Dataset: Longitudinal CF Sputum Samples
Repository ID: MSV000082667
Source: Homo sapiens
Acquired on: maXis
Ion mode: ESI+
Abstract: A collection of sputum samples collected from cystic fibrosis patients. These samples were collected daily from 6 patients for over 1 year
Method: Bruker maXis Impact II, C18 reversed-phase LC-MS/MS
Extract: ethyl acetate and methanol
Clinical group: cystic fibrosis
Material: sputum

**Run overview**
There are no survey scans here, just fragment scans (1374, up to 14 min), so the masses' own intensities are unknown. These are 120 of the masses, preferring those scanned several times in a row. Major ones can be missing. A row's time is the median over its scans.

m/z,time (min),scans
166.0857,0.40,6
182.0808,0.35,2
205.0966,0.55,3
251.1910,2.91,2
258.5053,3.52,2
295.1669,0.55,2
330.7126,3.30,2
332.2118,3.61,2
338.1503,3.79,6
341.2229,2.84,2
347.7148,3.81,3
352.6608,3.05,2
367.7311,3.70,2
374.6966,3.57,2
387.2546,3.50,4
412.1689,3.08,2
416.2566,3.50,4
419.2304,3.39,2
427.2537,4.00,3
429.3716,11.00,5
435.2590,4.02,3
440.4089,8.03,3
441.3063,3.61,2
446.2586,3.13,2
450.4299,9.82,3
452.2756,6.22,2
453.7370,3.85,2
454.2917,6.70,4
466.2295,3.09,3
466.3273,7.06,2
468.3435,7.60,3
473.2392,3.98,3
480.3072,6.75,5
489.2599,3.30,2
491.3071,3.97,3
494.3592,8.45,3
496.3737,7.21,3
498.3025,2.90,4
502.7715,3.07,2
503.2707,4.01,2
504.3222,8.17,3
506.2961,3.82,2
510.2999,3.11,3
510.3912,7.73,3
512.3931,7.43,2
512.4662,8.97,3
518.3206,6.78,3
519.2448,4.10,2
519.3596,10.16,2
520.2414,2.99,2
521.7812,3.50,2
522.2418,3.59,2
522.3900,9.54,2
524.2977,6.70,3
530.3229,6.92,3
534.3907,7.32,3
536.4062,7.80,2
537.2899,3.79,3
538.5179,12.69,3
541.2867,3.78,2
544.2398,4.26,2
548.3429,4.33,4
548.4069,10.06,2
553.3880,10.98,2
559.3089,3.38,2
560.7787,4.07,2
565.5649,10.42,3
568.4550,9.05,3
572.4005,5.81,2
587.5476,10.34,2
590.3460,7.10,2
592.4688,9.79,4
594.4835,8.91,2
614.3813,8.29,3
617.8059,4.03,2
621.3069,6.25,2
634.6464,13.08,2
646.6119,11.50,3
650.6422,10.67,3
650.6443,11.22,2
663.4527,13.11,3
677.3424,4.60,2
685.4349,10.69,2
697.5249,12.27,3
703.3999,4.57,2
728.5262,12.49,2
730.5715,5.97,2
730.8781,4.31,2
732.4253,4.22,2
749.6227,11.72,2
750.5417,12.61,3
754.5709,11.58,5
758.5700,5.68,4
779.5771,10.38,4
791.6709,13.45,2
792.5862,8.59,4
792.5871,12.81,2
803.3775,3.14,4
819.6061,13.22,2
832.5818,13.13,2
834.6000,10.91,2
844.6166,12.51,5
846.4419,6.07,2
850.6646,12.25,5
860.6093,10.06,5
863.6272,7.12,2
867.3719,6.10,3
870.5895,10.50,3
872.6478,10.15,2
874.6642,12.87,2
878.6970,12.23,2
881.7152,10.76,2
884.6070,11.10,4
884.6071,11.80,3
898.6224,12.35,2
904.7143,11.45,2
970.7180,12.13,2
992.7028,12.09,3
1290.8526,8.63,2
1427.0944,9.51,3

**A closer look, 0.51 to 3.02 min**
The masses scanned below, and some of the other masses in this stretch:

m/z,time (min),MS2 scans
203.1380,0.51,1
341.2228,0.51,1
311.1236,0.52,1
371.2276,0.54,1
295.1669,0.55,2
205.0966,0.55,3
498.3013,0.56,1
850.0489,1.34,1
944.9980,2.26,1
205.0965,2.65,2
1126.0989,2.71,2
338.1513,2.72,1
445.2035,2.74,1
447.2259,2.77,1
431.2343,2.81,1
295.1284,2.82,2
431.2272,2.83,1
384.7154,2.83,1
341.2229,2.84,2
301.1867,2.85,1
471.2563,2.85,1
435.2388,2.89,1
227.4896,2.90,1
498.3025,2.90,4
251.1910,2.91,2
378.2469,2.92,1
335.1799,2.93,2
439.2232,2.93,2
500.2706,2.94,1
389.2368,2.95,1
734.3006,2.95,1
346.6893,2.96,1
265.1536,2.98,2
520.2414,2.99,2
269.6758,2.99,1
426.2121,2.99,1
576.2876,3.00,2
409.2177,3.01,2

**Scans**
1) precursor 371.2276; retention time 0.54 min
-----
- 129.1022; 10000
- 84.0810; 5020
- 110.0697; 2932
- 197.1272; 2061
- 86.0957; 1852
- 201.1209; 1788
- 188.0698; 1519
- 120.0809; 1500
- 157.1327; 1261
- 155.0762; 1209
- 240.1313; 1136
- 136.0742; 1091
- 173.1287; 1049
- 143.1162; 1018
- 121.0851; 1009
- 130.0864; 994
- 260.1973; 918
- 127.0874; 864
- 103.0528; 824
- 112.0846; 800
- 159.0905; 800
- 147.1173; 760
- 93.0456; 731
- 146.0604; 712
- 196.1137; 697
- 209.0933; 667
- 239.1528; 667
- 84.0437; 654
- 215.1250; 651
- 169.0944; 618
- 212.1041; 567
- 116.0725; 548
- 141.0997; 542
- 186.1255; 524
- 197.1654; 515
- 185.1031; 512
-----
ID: Tentative composition C17H31N4O5+. The call may need more than this one scan.
Peak formulas, by exact mass: 84.0437 C4H6NO+; 84.0810 C5H10N+; 86.0957 C5H12N+; 120.0809 C8H10N+; 121.0851 C5H13O3+; 129.1022 C6H13N2O+; 130.0864 C6H12NO2+; 136.0742 C6H8N4+•; 146.0604 C9H8NO+; 147.1173 C11H15+; 157.1327 C8H17N2O+; 159.0905 C10H11N2+; 173.1287 C8H17N2O2+ loss of C9H14N2O3; 185.1031 C7H13N4O2+ loss of C10H18O3; 188.0698 C11H10NO2+; 197.1272 C10H17N2O2+ loss of C7H14N2O3; 239.1528 C16H19N2+

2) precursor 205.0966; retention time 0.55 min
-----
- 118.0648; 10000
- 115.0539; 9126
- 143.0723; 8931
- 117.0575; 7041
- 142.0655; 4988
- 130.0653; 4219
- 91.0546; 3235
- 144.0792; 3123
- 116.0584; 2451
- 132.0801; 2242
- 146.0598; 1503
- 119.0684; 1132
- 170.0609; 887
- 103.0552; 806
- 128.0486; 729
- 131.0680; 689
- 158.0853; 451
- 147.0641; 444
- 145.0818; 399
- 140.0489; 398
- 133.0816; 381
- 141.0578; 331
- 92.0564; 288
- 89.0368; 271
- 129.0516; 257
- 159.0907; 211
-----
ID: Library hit: Tryptophan; C11H12N2O2; [M+H]+; NC(Cc1c[nH]c2ccccc12)C(=O)O. Isomers are not excluded.
Peak formulas, by exact mass: 91.0546 C7H7+ loss of C4H6N2O2; 115.0539 C9H7+ loss of C2H6N2O2; 117.0575 C8H7N+•; 118.0648 C8H8N+ (*c1c[nH]c2ccccc12); 128.0486 C9H6N+ loss of C2H7NO2; 130.0653 C9H8N+ indolylmethyl (quinolinium); 132.0801 C9H10N+ (*Cc1c[nH]c2ccccc12); 140.0489 C10H6N+; 142.0655 C10H8N+ loss of CH5NO2; 143.0723 C10H9N+•; 146.0598 C9H8NO+ loss of C2H5NO

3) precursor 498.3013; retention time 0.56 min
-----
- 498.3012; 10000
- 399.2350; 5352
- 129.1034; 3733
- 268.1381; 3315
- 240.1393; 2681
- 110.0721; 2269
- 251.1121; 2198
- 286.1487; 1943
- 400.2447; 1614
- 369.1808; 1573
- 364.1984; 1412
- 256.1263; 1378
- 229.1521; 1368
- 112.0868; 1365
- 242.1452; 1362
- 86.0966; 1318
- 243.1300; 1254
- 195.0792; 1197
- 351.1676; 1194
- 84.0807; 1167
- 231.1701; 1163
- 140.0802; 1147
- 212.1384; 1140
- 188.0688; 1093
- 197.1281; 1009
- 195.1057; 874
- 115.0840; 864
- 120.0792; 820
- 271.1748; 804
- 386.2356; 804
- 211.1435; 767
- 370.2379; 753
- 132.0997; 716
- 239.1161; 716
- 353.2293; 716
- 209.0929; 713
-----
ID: Likely formula C22H39N7O6 ([M+H]+, ion C22H40N7O6+). This scan alone may not settle the call.
Possible structures for C22H39N7O6 [M+H]+ (probability): CC(C)CC(NC(=O)C(CCCNC(=N)N)NC(=O)C1CCC(=O)N1)C(=O)NC(C(=O)O)C(C)C (in silico), p=0.10; CCC(C)C(NC(=O)C(CCCNC(=N)N)NC(=O)C1CCC(=O)N1)C(=O)NC(C(=O)O)C(C)C (in silico), p=0.04; other, p=0.86
Peak formulas, by exact mass: 84.0807 C5H10N+; 86.0966 C5H12N+; 112.0868 C5H10N3+; 188.0688 C9H8N4O+•; 195.0792 C14H11O+; 197.1281 C10H17N2O2+; 211.1435 C11H19N2O2+; 212.1384 C10H18N3O2+; 231.1701 C11H23N2O3+; 239.1161 C13H13N5+•; 242.1452 C6H20N5O5+; 243.1300 C6H19N4O6+; 251.1121 C9H13N7O2+•; 256.1263 C9H16N6O3+•; 271.1748 C12H23N4O3+; 353.2293 C16H29N6O3+ loss of C6H11NO3; 400.2447 C20H30N7O2+; 498.3012 C22H40N7O6+ (precursor)

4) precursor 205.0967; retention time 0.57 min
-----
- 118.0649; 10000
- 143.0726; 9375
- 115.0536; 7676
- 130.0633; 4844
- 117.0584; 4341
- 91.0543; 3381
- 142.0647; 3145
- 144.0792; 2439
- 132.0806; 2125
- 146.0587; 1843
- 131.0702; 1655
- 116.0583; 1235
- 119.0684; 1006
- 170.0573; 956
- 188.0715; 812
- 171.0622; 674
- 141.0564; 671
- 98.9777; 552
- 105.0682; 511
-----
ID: Tryptophan, C11H12N2O2, [M+H]+, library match (level 2). SMILES O=C(O)C(N)Cc1c[nH]c2ccccc12.
Peak formulas, by exact mass: 91.0543 C7H7+ loss of C4H6N2O2; 115.0536 C9H7+ loss of C2H6N2O2; 118.0649 C8H8N+ (*c1c[nH]c2ccccc12); 132.0806 C9H10N+ (*Cc1c[nH]c2ccccc12); 142.0647 C10H8N+ loss of CH5NO2; 143.0726 C10H9N+•; 146.0587 C9H8NO+ loss of C2H5NO

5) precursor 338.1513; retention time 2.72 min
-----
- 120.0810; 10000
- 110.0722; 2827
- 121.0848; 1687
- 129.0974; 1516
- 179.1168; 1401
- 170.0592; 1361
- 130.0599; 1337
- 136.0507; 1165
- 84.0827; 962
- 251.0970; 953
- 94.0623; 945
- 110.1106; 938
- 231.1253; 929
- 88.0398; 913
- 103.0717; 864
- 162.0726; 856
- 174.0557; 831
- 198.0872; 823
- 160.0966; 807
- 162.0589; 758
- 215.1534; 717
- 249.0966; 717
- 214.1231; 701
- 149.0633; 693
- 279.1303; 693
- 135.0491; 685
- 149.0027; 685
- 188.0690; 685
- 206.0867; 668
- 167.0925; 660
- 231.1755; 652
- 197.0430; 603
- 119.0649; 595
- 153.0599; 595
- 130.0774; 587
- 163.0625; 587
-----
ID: Likely formula C16H20FN3O4 ([M+H]+, ion C16H21FN3O4+). This scan alone may not settle the call.
Peak formulas, by exact mass: 88.0398 C3H6NO2+; 130.0599 C4H8N3O2+; 130.0774 C5H9FN3+; 160.0966 C7H14NO3+ loss of C9H7FN2O; 170.0592 C11H8NO+ loss of C5H13FN2O3; 174.0557 C7H9FNO3+ loss of C9H12N2O; 179.1168 C10H15N2O+ loss of C6H6FNO3; 214.1231 C11H17FNO2+ loss of C5H4N2O2; 215.1534 C14H19N2+ loss of C2H2FNO4

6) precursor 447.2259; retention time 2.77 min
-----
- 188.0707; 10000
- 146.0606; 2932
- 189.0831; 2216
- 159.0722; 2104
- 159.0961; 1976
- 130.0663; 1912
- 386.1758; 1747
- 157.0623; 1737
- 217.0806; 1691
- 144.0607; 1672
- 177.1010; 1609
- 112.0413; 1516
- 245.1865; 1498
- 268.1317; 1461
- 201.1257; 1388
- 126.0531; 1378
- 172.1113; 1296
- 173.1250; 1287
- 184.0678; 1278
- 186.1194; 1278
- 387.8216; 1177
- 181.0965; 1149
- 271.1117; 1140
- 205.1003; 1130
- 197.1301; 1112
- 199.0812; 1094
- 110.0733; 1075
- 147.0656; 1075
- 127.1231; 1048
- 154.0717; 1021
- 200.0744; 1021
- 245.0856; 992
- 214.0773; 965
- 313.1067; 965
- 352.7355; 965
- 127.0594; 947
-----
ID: Fragments with one fitting formula: 172.1113 C12H14N+, 127.1231 C7H15N2+.

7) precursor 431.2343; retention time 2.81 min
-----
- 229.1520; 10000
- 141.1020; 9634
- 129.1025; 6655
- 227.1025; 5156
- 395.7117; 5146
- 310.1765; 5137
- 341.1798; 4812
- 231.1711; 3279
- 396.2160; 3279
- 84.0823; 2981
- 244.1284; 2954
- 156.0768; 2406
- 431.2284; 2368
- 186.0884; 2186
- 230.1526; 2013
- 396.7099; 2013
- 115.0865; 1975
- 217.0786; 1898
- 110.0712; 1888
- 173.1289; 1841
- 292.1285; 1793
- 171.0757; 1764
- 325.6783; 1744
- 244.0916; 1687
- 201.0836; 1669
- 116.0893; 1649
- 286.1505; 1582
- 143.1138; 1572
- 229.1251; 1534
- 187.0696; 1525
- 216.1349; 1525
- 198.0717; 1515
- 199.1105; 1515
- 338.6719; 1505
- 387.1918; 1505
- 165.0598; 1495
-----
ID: Fragments with one fitting formula: 171.0757 C7H11N2O3+, 141.1020 C7H13N2O+, 115.0865 C5H11N2O+, 110.0712 C5H8N3+. Commonly read as 110.0712 (histidine immonium), though other structures fit.

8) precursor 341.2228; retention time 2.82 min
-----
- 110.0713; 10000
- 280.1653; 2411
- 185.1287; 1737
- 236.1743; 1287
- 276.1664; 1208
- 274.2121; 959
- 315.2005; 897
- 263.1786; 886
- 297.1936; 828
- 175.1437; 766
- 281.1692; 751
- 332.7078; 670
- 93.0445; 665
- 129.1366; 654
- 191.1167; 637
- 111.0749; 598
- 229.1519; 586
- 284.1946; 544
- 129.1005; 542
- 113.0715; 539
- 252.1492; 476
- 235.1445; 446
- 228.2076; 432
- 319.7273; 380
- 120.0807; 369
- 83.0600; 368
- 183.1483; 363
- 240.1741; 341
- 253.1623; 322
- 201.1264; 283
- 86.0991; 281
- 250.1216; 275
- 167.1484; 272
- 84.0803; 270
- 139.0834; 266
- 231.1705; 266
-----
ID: Fragments with one fitting formula: 110.0713 C5H8N3+, 93.0445 C5H5N2+. Commonly read as 110.0713 (histidine immonium), though other structures fit.

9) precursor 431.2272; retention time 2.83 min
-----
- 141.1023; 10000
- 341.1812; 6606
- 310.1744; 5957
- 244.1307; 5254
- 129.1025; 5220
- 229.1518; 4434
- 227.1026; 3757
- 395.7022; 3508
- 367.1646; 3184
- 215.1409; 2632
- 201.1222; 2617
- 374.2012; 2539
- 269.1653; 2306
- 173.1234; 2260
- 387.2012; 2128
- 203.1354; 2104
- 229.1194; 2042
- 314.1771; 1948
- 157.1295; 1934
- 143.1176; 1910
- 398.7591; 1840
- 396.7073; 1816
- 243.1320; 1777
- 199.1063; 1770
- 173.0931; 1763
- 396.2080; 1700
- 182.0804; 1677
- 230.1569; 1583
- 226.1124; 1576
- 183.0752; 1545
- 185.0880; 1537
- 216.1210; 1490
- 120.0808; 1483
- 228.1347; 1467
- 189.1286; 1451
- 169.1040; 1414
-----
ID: Candidate ion formulas, none certain: C19H33N6NaO2P+ 0.15. Fragments with one fitting formula: 143.1176 C7H15N2O+, 141.1023 C7H13N2O+, 120.0808 C8H10N+.

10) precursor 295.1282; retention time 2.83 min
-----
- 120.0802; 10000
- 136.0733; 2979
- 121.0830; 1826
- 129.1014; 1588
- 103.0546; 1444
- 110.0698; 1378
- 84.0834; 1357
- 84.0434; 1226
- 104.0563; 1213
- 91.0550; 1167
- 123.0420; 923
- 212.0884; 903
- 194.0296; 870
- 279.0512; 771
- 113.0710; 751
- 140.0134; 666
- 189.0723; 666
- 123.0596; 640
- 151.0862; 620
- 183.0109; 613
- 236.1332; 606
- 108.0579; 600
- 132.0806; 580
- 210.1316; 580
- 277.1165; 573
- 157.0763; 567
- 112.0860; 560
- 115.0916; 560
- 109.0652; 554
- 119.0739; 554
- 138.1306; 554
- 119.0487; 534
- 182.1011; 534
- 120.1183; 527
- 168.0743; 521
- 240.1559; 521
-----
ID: Likely formula C14H18N2O5 ([M+H]+, ion C14H19N2O5+).
Peak formulas, by exact mass: 84.0434 C4H6NO+; 91.0550 C7H7+; 103.0546 C8H7+ loss of C6H12N2O5; 109.0652 C7H9O+ loss of C7H10N2O4; 113.0710 C5H9N2O+ loss of C9H10O4; 119.0487 C8H7O+ loss of C6H12N2O4; 120.0802 C8H10N+ loss of C6H9NO5; 129.1014 C6H13N2O+ loss of C8H6O4; 132.0806 C9H10N+ loss of C5H9NO5; 151.0862 C8H11N2O+ loss of C6H8O4; 157.0763 C10H9N2+ loss of C4H10O5; 277.1165 C14H17N2O4+ loss of H2O

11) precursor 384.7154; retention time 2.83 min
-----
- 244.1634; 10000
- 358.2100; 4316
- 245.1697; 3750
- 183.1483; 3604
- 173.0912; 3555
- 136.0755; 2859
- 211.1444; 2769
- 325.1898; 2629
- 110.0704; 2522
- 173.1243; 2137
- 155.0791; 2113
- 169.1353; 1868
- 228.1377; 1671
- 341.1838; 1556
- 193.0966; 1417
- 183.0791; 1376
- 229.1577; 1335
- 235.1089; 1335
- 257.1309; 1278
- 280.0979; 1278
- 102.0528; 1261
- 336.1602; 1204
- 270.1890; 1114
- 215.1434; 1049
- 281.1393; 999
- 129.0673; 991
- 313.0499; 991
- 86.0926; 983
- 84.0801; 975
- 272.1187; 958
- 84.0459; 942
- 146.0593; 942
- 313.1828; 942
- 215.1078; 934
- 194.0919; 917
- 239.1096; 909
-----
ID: Fragments with one fitting formula: 173.0912 C7H13N2O3+, 136.0755 C8H10NO+, 110.0704 C5H8N3+, 84.0801 C5H10N+. Commonly read as 136.0755 (tyrosine immonium), 110.0704 (histidine immonium), though other structures fit.

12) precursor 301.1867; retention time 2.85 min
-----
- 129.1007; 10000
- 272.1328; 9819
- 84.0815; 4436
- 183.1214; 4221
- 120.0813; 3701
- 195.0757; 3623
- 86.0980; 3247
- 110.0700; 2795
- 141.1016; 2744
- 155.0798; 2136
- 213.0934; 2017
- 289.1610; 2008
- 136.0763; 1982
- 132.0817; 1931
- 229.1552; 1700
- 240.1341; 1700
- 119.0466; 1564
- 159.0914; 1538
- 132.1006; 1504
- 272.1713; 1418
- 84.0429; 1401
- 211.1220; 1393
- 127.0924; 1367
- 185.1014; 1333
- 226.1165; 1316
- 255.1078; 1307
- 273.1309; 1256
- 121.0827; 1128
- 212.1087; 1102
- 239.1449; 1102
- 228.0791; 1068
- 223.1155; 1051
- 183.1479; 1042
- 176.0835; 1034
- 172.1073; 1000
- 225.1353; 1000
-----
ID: Fragments with one fitting formula: 172.1073 C7H14N3O2+, 141.1016 C7H13N2O+.

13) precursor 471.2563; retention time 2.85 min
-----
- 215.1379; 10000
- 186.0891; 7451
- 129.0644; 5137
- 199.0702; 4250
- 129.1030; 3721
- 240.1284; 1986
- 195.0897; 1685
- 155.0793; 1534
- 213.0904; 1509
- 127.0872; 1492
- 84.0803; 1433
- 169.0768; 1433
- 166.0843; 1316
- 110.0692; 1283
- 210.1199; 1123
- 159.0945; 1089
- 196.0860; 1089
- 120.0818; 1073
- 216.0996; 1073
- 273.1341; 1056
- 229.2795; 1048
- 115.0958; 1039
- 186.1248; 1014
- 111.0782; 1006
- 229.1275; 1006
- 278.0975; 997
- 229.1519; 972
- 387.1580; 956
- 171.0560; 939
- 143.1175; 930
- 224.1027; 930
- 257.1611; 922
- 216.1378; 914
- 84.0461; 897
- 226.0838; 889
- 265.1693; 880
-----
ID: Likely formula C20H34N6O7 ([M+H]+, ion C20H35N6O7+). This scan alone may not settle the call.
Peak formulas, by exact mass: 84.0803 C5H10N+; 143.1175 C7H15N2O+; 155.0793 C5H9N5O+•; 166.0843 C7H10N4O+•; 196.0860 C12H10N3+; 199.0702 C8H11N2O4+; 210.1199 C5H16N5O4+; 213.0904 C14H13O2+; 215.1379 C10H19N2O3+; 216.1378 C14H18NO+; 224.1027 C10H14N3O3+; 265.1693 C18H21N2+; 273.1341 C16H19NO3+•; 278.0975 C9H16N3O7+ loss of C11H19N3

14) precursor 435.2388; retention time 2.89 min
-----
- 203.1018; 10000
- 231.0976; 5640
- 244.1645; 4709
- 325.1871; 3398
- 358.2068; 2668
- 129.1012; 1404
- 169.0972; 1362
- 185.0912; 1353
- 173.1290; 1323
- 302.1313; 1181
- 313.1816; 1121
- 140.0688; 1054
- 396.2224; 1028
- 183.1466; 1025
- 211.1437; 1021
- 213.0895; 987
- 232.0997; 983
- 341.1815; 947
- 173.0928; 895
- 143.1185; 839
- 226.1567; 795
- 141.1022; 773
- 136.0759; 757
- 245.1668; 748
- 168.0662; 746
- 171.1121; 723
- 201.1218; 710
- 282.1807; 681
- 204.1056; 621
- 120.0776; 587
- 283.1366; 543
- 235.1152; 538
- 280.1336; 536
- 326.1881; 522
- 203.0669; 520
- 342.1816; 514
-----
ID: Likely magnesium adduct ion: MgC15H38N3O8Na+.

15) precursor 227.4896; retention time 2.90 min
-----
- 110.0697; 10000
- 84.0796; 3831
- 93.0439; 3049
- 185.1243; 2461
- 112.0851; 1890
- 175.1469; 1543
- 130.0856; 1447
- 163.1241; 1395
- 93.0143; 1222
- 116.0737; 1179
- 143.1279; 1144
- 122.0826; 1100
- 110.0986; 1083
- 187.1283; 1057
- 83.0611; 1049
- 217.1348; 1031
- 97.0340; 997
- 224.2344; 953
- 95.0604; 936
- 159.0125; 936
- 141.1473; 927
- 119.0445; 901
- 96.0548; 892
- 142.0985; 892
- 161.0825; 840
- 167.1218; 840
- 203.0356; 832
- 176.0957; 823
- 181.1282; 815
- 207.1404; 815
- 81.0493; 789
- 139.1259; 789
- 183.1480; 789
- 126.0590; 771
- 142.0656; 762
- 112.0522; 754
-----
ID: Not annotated.

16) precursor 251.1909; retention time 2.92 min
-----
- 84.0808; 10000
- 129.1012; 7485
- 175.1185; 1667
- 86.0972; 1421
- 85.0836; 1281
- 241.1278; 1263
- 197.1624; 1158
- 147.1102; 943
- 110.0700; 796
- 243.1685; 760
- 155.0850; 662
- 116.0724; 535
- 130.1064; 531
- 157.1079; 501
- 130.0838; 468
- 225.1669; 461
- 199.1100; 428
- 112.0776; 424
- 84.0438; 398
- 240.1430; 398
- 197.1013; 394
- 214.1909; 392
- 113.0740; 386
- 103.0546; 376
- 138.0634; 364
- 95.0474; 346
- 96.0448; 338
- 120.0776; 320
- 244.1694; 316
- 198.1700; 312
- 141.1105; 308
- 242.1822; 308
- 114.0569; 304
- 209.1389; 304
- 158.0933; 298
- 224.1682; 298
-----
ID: No confident match or formula.

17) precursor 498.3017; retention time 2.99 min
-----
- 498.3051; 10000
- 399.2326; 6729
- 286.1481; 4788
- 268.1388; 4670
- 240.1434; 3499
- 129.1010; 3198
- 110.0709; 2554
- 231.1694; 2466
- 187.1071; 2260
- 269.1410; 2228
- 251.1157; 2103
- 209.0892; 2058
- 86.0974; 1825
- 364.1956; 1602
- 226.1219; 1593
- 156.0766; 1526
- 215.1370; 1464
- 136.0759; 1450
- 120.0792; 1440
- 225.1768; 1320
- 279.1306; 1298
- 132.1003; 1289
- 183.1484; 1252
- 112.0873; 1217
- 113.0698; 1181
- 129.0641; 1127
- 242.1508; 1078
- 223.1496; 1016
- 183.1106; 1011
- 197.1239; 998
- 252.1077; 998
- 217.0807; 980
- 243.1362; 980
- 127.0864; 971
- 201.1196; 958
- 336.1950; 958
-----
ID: Fragments with one fitting formula: 156.0766 C6H10N3O2+, 136.0759 C8H10NO+, 127.0864 C6H11N2O+, 110.0709 C5H8N3+. Commonly read as 136.0759 (tyrosine immonium), 110.0709 (histidine immonium), though other structures fit.

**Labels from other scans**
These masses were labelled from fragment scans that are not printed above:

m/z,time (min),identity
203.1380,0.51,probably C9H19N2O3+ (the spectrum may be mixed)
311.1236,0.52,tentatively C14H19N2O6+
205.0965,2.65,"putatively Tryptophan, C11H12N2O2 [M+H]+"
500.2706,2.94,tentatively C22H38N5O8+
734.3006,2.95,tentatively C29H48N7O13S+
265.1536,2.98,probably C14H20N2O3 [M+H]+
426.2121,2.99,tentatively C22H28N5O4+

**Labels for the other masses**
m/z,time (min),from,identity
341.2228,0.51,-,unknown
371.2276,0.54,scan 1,tentatively C17H31N4O5+
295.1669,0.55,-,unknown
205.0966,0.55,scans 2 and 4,"putatively Tryptophan, C11H12N2O2 [M+H]+"
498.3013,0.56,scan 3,probably C22H39N7O6 [M+H]+
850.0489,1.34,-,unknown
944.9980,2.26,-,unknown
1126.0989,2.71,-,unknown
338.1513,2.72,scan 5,probably C16H20FN3O4 [M+H]+
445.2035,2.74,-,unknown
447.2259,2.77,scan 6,unknown
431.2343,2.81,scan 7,unknown
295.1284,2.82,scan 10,probably C14H18N2O5 [M+H]+
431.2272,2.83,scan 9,unknown
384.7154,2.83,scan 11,unknown
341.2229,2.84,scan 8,unknown
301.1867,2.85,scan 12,unknown
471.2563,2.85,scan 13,probably C20H34N6O7 [M+H]+
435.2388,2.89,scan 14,probably a magnesium adduct ion
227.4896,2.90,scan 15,unknown
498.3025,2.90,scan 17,unknown
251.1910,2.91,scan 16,unknown
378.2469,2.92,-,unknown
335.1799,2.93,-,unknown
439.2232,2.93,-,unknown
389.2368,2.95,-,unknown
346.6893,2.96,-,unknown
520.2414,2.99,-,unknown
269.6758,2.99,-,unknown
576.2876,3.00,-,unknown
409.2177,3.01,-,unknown